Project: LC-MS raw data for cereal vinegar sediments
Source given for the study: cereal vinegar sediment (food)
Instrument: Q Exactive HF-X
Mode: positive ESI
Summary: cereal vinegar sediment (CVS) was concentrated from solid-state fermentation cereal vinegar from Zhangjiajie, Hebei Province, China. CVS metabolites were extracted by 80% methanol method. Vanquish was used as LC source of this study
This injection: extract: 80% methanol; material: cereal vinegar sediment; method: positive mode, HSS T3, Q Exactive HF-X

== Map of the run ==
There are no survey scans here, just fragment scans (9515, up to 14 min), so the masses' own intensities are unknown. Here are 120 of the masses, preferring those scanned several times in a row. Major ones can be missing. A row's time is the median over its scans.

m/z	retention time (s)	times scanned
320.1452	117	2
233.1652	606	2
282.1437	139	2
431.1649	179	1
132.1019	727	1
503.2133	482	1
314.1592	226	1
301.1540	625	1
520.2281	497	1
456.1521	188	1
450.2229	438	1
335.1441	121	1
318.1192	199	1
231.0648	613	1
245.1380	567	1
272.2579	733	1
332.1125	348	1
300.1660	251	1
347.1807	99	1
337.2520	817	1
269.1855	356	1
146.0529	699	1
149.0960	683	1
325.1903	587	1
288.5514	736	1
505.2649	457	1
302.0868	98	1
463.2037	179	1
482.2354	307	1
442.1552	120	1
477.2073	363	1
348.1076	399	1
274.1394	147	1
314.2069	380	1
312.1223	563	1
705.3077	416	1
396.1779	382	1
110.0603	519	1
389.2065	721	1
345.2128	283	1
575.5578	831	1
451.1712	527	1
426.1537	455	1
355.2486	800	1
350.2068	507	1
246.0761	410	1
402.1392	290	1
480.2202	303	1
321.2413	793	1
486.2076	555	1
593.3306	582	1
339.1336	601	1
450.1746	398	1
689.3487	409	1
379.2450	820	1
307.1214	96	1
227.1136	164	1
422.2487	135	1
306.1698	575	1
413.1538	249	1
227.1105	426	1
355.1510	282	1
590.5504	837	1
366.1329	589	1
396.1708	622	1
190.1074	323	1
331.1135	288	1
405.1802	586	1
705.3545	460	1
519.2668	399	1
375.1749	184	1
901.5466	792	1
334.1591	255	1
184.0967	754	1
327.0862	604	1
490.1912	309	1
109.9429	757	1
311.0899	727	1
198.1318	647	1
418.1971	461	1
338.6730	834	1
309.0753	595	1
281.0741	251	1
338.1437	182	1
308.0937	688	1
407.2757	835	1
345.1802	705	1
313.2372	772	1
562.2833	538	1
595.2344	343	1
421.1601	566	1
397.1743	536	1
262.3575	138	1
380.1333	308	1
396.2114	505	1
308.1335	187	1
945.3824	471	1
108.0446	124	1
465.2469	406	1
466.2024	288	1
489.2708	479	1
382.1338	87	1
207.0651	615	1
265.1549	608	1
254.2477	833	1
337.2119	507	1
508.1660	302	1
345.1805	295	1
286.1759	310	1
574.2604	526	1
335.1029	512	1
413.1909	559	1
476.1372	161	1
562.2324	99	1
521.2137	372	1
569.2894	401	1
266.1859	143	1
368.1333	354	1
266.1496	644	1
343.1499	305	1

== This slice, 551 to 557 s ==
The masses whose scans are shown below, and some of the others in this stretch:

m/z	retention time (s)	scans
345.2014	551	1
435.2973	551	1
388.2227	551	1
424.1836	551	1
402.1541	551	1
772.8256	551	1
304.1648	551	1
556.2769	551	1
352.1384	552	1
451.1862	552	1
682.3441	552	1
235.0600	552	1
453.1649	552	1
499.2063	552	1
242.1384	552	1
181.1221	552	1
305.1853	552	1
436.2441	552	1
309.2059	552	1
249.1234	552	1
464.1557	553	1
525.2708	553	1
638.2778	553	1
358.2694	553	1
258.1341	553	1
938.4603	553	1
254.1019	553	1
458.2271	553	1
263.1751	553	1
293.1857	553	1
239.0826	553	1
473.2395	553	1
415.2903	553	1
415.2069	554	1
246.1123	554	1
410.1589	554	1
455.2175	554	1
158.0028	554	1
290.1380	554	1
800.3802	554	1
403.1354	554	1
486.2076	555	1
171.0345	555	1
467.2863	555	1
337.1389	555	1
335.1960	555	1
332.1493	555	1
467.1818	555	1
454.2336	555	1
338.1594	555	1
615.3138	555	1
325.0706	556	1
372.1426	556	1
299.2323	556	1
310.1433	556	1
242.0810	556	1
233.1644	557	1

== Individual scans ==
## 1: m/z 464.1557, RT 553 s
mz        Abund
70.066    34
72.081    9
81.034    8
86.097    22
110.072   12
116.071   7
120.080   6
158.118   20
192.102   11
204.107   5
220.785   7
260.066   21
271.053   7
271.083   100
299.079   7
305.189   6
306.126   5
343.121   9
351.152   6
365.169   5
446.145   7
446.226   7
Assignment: Low-mass fragments fit 116.071 C5H10NO2+, 110.072 C5H8N3+, 86.097 C5H12N+, 81.034 C5H5O+, 72.081 C4H10N+, 70.066 C4H8N+.

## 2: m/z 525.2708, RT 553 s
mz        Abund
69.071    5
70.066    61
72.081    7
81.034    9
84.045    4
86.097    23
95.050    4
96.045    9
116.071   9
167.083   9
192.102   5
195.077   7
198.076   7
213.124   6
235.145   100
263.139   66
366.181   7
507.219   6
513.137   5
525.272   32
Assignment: Tentative composition C28H37N4O6+. Class: Carboxylic acids and derivatives.
Peak assignments: 525.272: precursor; 263.139: C14H19N2O3+; 235.145: C13H19N2O2+; 213.124: C10H17N2O3+; 198.076: C9H12NO4+; 195.077: C9H11N2O3+; 192.102: C11H14NO2+; 167.083: C8H11N2O2+; 116.071: C5H10NO2+; 96.045: C5H6NO+; 95.050: C6H7O+; 86.097: C5H12N+; 84.045: C4H6NO+; 81.034: C5H5O+; 72.081: C4H10N+; 70.066: C4H8N+; 69.071: C5H9+

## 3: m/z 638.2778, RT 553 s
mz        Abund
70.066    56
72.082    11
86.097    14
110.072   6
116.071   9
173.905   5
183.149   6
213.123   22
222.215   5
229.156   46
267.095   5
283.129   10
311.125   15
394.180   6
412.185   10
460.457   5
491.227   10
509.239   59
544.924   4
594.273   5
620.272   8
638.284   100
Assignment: Likely formula C30H41N5O9 ([M+Na]+, ion C30H41N5NaO9+). Another ion of the same compound would help confirm this.
Peak assignments: 638.284: precursor; 620.272: C30H39N5NaO8+; 509.239: C25H34N4NaO6+; 394.180: C25H25NNaO2+; 311.125: C14H19N2O6+; 283.129: C13H19N2O5+; 267.095: C7H15N4O7+; 229.156: C11H21N2O3+; 183.149: C10H19N2O+; 116.071: C5H10NO2+; 110.072: C5H8N3+; 86.097: C5H12N+; 72.082: C4H10N+; 70.066: C4H8N+

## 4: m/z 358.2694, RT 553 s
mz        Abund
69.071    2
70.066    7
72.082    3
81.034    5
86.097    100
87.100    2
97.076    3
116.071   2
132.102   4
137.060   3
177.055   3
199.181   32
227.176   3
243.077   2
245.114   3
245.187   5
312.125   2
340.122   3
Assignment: Likely formula C18H35N3O4 ([M+H]+, ion C18H36N3O4+).
Peak assignments: 245.187: C12H25N2O3+; 199.181: C11H23N2O+; 132.102: C6H14NO2+; 86.097: C5H12N+; 81.034: C5H5O+; 70.066: C4H8N+
Ranked candidates for C18H35N3O4 [M+H]+: 0.15 Leu-leu-leu, CC(C)CC(N)C(=O)NC(CC(C)C)C(=O)NC(CC(C)C)C(=O)O; 0.04 Ile-Ile-Ile, CCC(C)C(N)C(=O)NC(C(=O)NC(C(=O)O)C(C)CC)C(C)CC; 0.81 none of these

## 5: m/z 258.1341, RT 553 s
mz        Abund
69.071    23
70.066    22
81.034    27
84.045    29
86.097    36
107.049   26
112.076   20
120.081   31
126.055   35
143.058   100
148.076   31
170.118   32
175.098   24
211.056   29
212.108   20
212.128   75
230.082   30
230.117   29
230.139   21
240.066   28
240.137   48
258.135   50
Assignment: Likely formula C12H19NO5 ([M+H]+, ion C12H20NO5+).
Peak assignments: 258.135: precursor; 230.139: C11H20NO4+; 212.128: C11H18NO3+; 170.118: C9H16NO2+; 148.076: C9H10NO+; 126.055: C6H8NO2+; 120.081: C8H10N+; 112.076: C6H10NO+; 107.049: C7H7O+; 86.097: C5H12N+; 84.045: C4H6NO+; 81.034: C5H5O+; 70.066: C4H8N+; 69.071: C5H9+

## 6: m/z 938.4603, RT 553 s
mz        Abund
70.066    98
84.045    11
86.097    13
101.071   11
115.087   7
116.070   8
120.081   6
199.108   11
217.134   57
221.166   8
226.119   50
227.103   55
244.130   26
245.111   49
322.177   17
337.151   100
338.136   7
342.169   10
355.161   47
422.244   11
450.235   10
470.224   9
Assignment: Low-mass fragments fit 120.081 C8H10N+, 115.087 C5H11N2O+, 101.071 C4H9N2O+, 86.097 C5H12N+, 70.066 C4H8N+.

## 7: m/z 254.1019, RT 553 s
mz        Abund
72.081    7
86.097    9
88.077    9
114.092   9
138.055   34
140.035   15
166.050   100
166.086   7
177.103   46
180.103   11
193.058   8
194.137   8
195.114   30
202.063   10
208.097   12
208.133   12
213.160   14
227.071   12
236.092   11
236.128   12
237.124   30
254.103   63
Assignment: Likely formula C12H15NO5 ([M+H]+, ion C12H16NO5+).
Peak assignments: 254.103: precursor; 208.097: C11H14NO3+; 180.103: C10H14NO2+; 166.086: C9H12NO2+; 166.050: C8H8NO3+; 140.035: C6H6NO3+; 138.055: C7H8NO2+; 114.092: C6H12NO+; 88.077: C4H10NO+; 86.097: C5H12N+; 72.081: C4H10N+

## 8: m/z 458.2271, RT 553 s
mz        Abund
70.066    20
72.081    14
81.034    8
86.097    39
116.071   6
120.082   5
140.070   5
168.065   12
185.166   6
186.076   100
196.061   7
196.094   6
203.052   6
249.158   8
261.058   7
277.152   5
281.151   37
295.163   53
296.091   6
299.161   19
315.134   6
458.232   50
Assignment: Tentative composition C24H32N3O6+. This scan alone may not settle the call.
Peak assignments: 458.232: precursor; 315.134: C17H19N2O4+; 299.161: C14H23N2O5+; 281.151: C14H21N2O4+; 196.094: C5H14N3O5+; 196.061: C9H10NO4+; 186.076: C8H12NO4+; 185.166: C10H21N2O+; 168.065: C8H10NO3+; 120.082: C8H10N+; 116.071: C5H10NO2+; 86.097: C5H12N+; 81.034: C5H5O+; 72.081: C4H10N+; 70.066: C4H8N+

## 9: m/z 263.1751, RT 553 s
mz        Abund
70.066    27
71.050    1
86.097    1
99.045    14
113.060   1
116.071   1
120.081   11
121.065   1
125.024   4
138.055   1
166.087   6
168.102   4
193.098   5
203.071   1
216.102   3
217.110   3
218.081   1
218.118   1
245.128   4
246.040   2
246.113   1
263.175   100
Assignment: Likely formula C15H22N2O2 ([M+H]+, ion C15H23N2O2+).
Peak assignments: 263.175: precursor; 218.118: C13H16NO2+; 193.098: C10H13N2O2+; 168.102: C9H14NO2+; 166.087: C9H12NO2+; 121.065: C8H9O+; 120.081: C8H10N+; 116.071: C5H10NO2+; 99.045: C5H7O2+; 71.050: C4H7O+; 70.066: C4H8N+

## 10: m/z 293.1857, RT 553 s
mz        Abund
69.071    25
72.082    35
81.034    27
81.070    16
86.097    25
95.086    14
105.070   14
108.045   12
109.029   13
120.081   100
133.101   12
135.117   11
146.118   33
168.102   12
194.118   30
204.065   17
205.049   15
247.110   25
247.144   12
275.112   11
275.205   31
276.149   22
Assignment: Neutral losses: C2H6O to 247.144. Low-mass fragments fit 135.117 C10H15+, 133.101 C10H13+, 120.081 C8H10N+, 109.029 C6H5O2+, 108.045 C6H6NO+, 105.070 C8H9+, 95.086 C7H11+, 86.097 C5H12N+, 81.070 C6H9+, 81.034 C5H5O+, 72.082 C4H10N+, 69.071 C5H9+.

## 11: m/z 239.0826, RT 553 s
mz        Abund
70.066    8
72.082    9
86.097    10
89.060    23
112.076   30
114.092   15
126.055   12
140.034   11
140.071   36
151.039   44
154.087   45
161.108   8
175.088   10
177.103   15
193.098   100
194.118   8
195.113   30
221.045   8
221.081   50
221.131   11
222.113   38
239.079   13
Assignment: Low-mass fragments fit 161.108 C10H13N2+, 86.097 C5H12N+, 72.082 C4H10N+, 70.066 C4H8N+.

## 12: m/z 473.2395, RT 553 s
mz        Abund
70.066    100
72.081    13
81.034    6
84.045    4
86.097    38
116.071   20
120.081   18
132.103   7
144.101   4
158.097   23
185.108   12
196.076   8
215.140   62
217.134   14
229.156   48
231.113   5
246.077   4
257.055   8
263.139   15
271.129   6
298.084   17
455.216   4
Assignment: Tentative composition C24H33N4O6+. Another ion of the same compound would help confirm this.
Peak assignments: 298.084: C15H12N3O4+; 271.129: C12H19N2O5+; 231.113: C13H15N2O2+; 229.156: C11H21N2O3+; 217.134: C13H17N2O+; 215.140: C10H19N2O3+; 196.076: C13H10NO+; 185.108: C12H13N2+; 158.097: C11H12N+; 132.103: C6H14NO2+; 120.081: C8H10N+; 116.071: C5H10NO2+; 86.097: C5H12N+; 84.045: C4H6NO+; 81.034: C5H5O+; 72.081: C4H10N+; 70.066: C4H8N+

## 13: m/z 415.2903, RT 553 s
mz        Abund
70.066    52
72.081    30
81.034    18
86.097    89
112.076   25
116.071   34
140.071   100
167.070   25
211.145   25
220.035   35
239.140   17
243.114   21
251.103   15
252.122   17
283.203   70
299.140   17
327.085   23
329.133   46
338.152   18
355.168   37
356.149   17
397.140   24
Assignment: Low-mass fragments fit 140.071 C7H10NO2+, 116.071 C5H10NO2+, 112.076 C6H10NO+, 86.097 C5H12N+, 81.034 C5H5O+, 72.081 C4H10N+, 70.066 C4H8N+.

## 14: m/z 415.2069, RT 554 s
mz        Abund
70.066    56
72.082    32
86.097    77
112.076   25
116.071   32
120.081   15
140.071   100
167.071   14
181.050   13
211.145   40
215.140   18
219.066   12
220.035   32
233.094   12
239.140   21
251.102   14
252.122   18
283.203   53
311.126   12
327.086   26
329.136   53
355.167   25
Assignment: Candidate ion formulas, none certain: C19H31N2O8+ 0.50. Low-mass fragments fit 140.071 C7H10NO2+, 120.081 C8H10N+, 116.071 C5H10NO2+, 112.076 C6H10NO+, 86.097 C5H12N+, 72.082 C4H10N+, 70.066 C4H8N+.

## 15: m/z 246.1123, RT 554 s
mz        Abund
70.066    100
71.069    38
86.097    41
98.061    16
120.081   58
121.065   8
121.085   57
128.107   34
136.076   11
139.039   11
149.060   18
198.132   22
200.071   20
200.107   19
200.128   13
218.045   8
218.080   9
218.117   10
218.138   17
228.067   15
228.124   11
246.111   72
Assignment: Neutral losses: CH2O2 to 200.107, C2H6O to 200.071. Low-mass fragments fit 139.039 C7H7O3+, 136.076 C8H10NO+, 128.107 C7H14NO+, 120.081 C8H10N+, 98.061 C5H8NO+, 86.097 C5H12N+, 70.066 C4H8N+.

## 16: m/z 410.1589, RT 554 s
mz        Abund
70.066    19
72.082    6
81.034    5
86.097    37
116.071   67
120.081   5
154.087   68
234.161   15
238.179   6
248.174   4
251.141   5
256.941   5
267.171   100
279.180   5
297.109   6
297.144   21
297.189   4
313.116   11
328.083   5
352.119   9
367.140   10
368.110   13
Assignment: Candidate ion formulas, none certain: C15H28N3O8S+ 0.16. Low-mass fragments fit 154.087 C8H12NO2+, 120.081 C8H10N+, 116.071 C5H10NO2+, 86.097 C5H12N+, 81.034 C5H5O+, 72.082 C4H10N+, 70.066 C4H8N+.

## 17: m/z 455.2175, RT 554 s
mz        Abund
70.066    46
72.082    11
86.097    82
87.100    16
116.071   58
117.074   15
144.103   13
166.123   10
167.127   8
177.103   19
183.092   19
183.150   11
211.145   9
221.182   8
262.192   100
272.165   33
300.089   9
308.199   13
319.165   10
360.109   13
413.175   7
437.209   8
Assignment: Low-mass fragments fit 166.123 C10H16NO+, 144.103 C7H14NO2+, 116.071 C5H10NO2+, 86.097 C5H12N+, 72.082 C4H10N+, 70.066 C4H8N+.

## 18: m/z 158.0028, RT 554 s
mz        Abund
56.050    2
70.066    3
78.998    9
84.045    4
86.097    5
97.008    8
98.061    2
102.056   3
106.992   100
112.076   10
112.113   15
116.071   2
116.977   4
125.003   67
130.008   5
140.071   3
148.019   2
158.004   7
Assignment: Unassigned.

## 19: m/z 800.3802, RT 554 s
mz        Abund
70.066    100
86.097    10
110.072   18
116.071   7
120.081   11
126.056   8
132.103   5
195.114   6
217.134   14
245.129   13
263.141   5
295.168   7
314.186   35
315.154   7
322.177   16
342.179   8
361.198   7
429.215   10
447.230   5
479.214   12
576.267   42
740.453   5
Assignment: Low-mass fragments fit 126.056 C6H8NO2+, 120.081 C8H10N+, 116.071 C5H10NO2+, 110.072 C5H8N3+, 86.097 C5H12N+, 70.066 C4H8N+.

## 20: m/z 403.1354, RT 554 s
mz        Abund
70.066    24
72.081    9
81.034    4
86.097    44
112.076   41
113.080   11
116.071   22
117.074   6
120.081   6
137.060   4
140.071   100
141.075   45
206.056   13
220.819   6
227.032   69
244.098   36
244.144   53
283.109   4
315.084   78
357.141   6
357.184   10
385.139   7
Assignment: Low-mass fragments fit 140.071 C7H10NO2+, 120.081 C8H10N+, 116.071 C5H10NO2+, 112.076 C6H10NO+, 86.097 C5H12N+, 72.081 C4H10N+, 70.066 C4H8N+.

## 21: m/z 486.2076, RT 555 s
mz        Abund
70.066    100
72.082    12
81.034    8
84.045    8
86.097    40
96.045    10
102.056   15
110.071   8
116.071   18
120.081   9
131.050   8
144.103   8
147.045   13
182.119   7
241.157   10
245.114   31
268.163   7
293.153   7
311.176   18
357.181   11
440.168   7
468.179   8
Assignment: Candidate ion formulas, none certain: C21H32N3O10+ 0.17. Low-mass fragments fit 144.103 C7H14NO2+, 120.081 C8H10N+, 116.071 C5H10NO2+, 110.071 C5H8N3+, 102.056 C4H8NO2+, 96.045 C5H6NO+, 86.097 C5H12N+, 84.045 C4H6NO+, 81.034 C5H5O+, 72.082 C4H10N+, 70.066 C4H8N+.

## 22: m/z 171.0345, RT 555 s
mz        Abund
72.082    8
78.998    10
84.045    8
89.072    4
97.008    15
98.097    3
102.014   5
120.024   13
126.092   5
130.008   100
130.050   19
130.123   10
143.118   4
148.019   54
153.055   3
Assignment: Low-mass fragments fit 84.045 C4H6NO+.

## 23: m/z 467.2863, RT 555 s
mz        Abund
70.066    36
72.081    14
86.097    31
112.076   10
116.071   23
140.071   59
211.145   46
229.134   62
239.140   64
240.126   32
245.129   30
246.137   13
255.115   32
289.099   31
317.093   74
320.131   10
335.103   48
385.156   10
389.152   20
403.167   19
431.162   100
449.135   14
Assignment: Low-mass fragments fit 140.071 C7H10NO2+, 116.071 C5H10NO2+, 112.076 C6H10NO+, 86.097 C5H12N+, 72.081 C4H10N+, 70.066 C4H8N+.

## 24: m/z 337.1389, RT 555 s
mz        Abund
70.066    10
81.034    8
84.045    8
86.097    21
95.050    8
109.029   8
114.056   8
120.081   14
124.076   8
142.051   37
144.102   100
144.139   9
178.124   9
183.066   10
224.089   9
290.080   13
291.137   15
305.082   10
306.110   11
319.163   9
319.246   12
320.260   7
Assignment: Likely formula C16H20N2O6 ([M+H]+, ion C16H21N2O6+).
Peak assignments: 290.080: C15H14O6+•; 183.066: C9H11O4+; 178.124: C11H16NO+; 144.102: C7H14NO2+; 142.051: C6H8NO3+; 124.076: C7H10NO+; 120.081: C8H10N+; 114.056: C5H8NO2+; 109.029: C6H5O2+; 95.050: C6H7O+; 86.097: C5H12N+; 84.045: C4H6NO+; 81.034: C5H5O+; 70.066: C4H8N+

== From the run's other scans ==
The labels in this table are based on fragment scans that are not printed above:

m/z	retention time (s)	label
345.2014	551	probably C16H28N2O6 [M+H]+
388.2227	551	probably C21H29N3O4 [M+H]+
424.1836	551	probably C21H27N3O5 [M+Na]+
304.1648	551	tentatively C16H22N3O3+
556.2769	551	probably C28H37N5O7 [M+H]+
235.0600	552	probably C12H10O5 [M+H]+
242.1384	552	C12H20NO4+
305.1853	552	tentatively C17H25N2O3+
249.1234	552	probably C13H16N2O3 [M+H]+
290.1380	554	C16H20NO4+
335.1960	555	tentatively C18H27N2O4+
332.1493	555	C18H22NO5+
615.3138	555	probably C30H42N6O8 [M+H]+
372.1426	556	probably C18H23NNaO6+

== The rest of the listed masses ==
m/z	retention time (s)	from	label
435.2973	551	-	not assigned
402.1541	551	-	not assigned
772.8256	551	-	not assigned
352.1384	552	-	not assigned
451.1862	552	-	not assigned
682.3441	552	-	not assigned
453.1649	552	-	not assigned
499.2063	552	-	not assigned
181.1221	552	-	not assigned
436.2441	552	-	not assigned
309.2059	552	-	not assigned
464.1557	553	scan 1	not assigned
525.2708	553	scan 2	tentatively C28H37N4O6+
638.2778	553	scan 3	probably C30H41N5O9 [M+Na]+
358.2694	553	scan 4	probably C18H35N3O4 [M+H]+
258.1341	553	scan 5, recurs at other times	probably C12H19NO5 [M+H]+ (perhaps background, or a peak's tail)
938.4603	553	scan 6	not assigned
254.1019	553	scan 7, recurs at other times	probably C12H15NO5 [M+H]+ (perhaps background, or a peak's tail)
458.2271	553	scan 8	tentatively C24H32N3O6+
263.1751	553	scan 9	probably C15H22N2O2 [M+H]+
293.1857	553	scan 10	not assigned
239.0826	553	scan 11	not assigned
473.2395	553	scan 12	tentatively C24H33N4O6+
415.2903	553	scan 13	not assigned
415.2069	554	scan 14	not assigned
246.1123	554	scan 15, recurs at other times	not assigned (perhaps background, or a peak's tail)
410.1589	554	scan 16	not assigned
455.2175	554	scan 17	not assigned
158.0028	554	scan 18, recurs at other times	not assigned (perhaps background, or a peak's tail)
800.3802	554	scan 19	not assigned
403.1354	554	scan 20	not assigned
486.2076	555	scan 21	not assigned
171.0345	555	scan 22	not assigned
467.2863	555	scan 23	not assigned
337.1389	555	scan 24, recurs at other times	probably C16H20N2O6 [M+H]+ (perhaps background, or a peak's tail)
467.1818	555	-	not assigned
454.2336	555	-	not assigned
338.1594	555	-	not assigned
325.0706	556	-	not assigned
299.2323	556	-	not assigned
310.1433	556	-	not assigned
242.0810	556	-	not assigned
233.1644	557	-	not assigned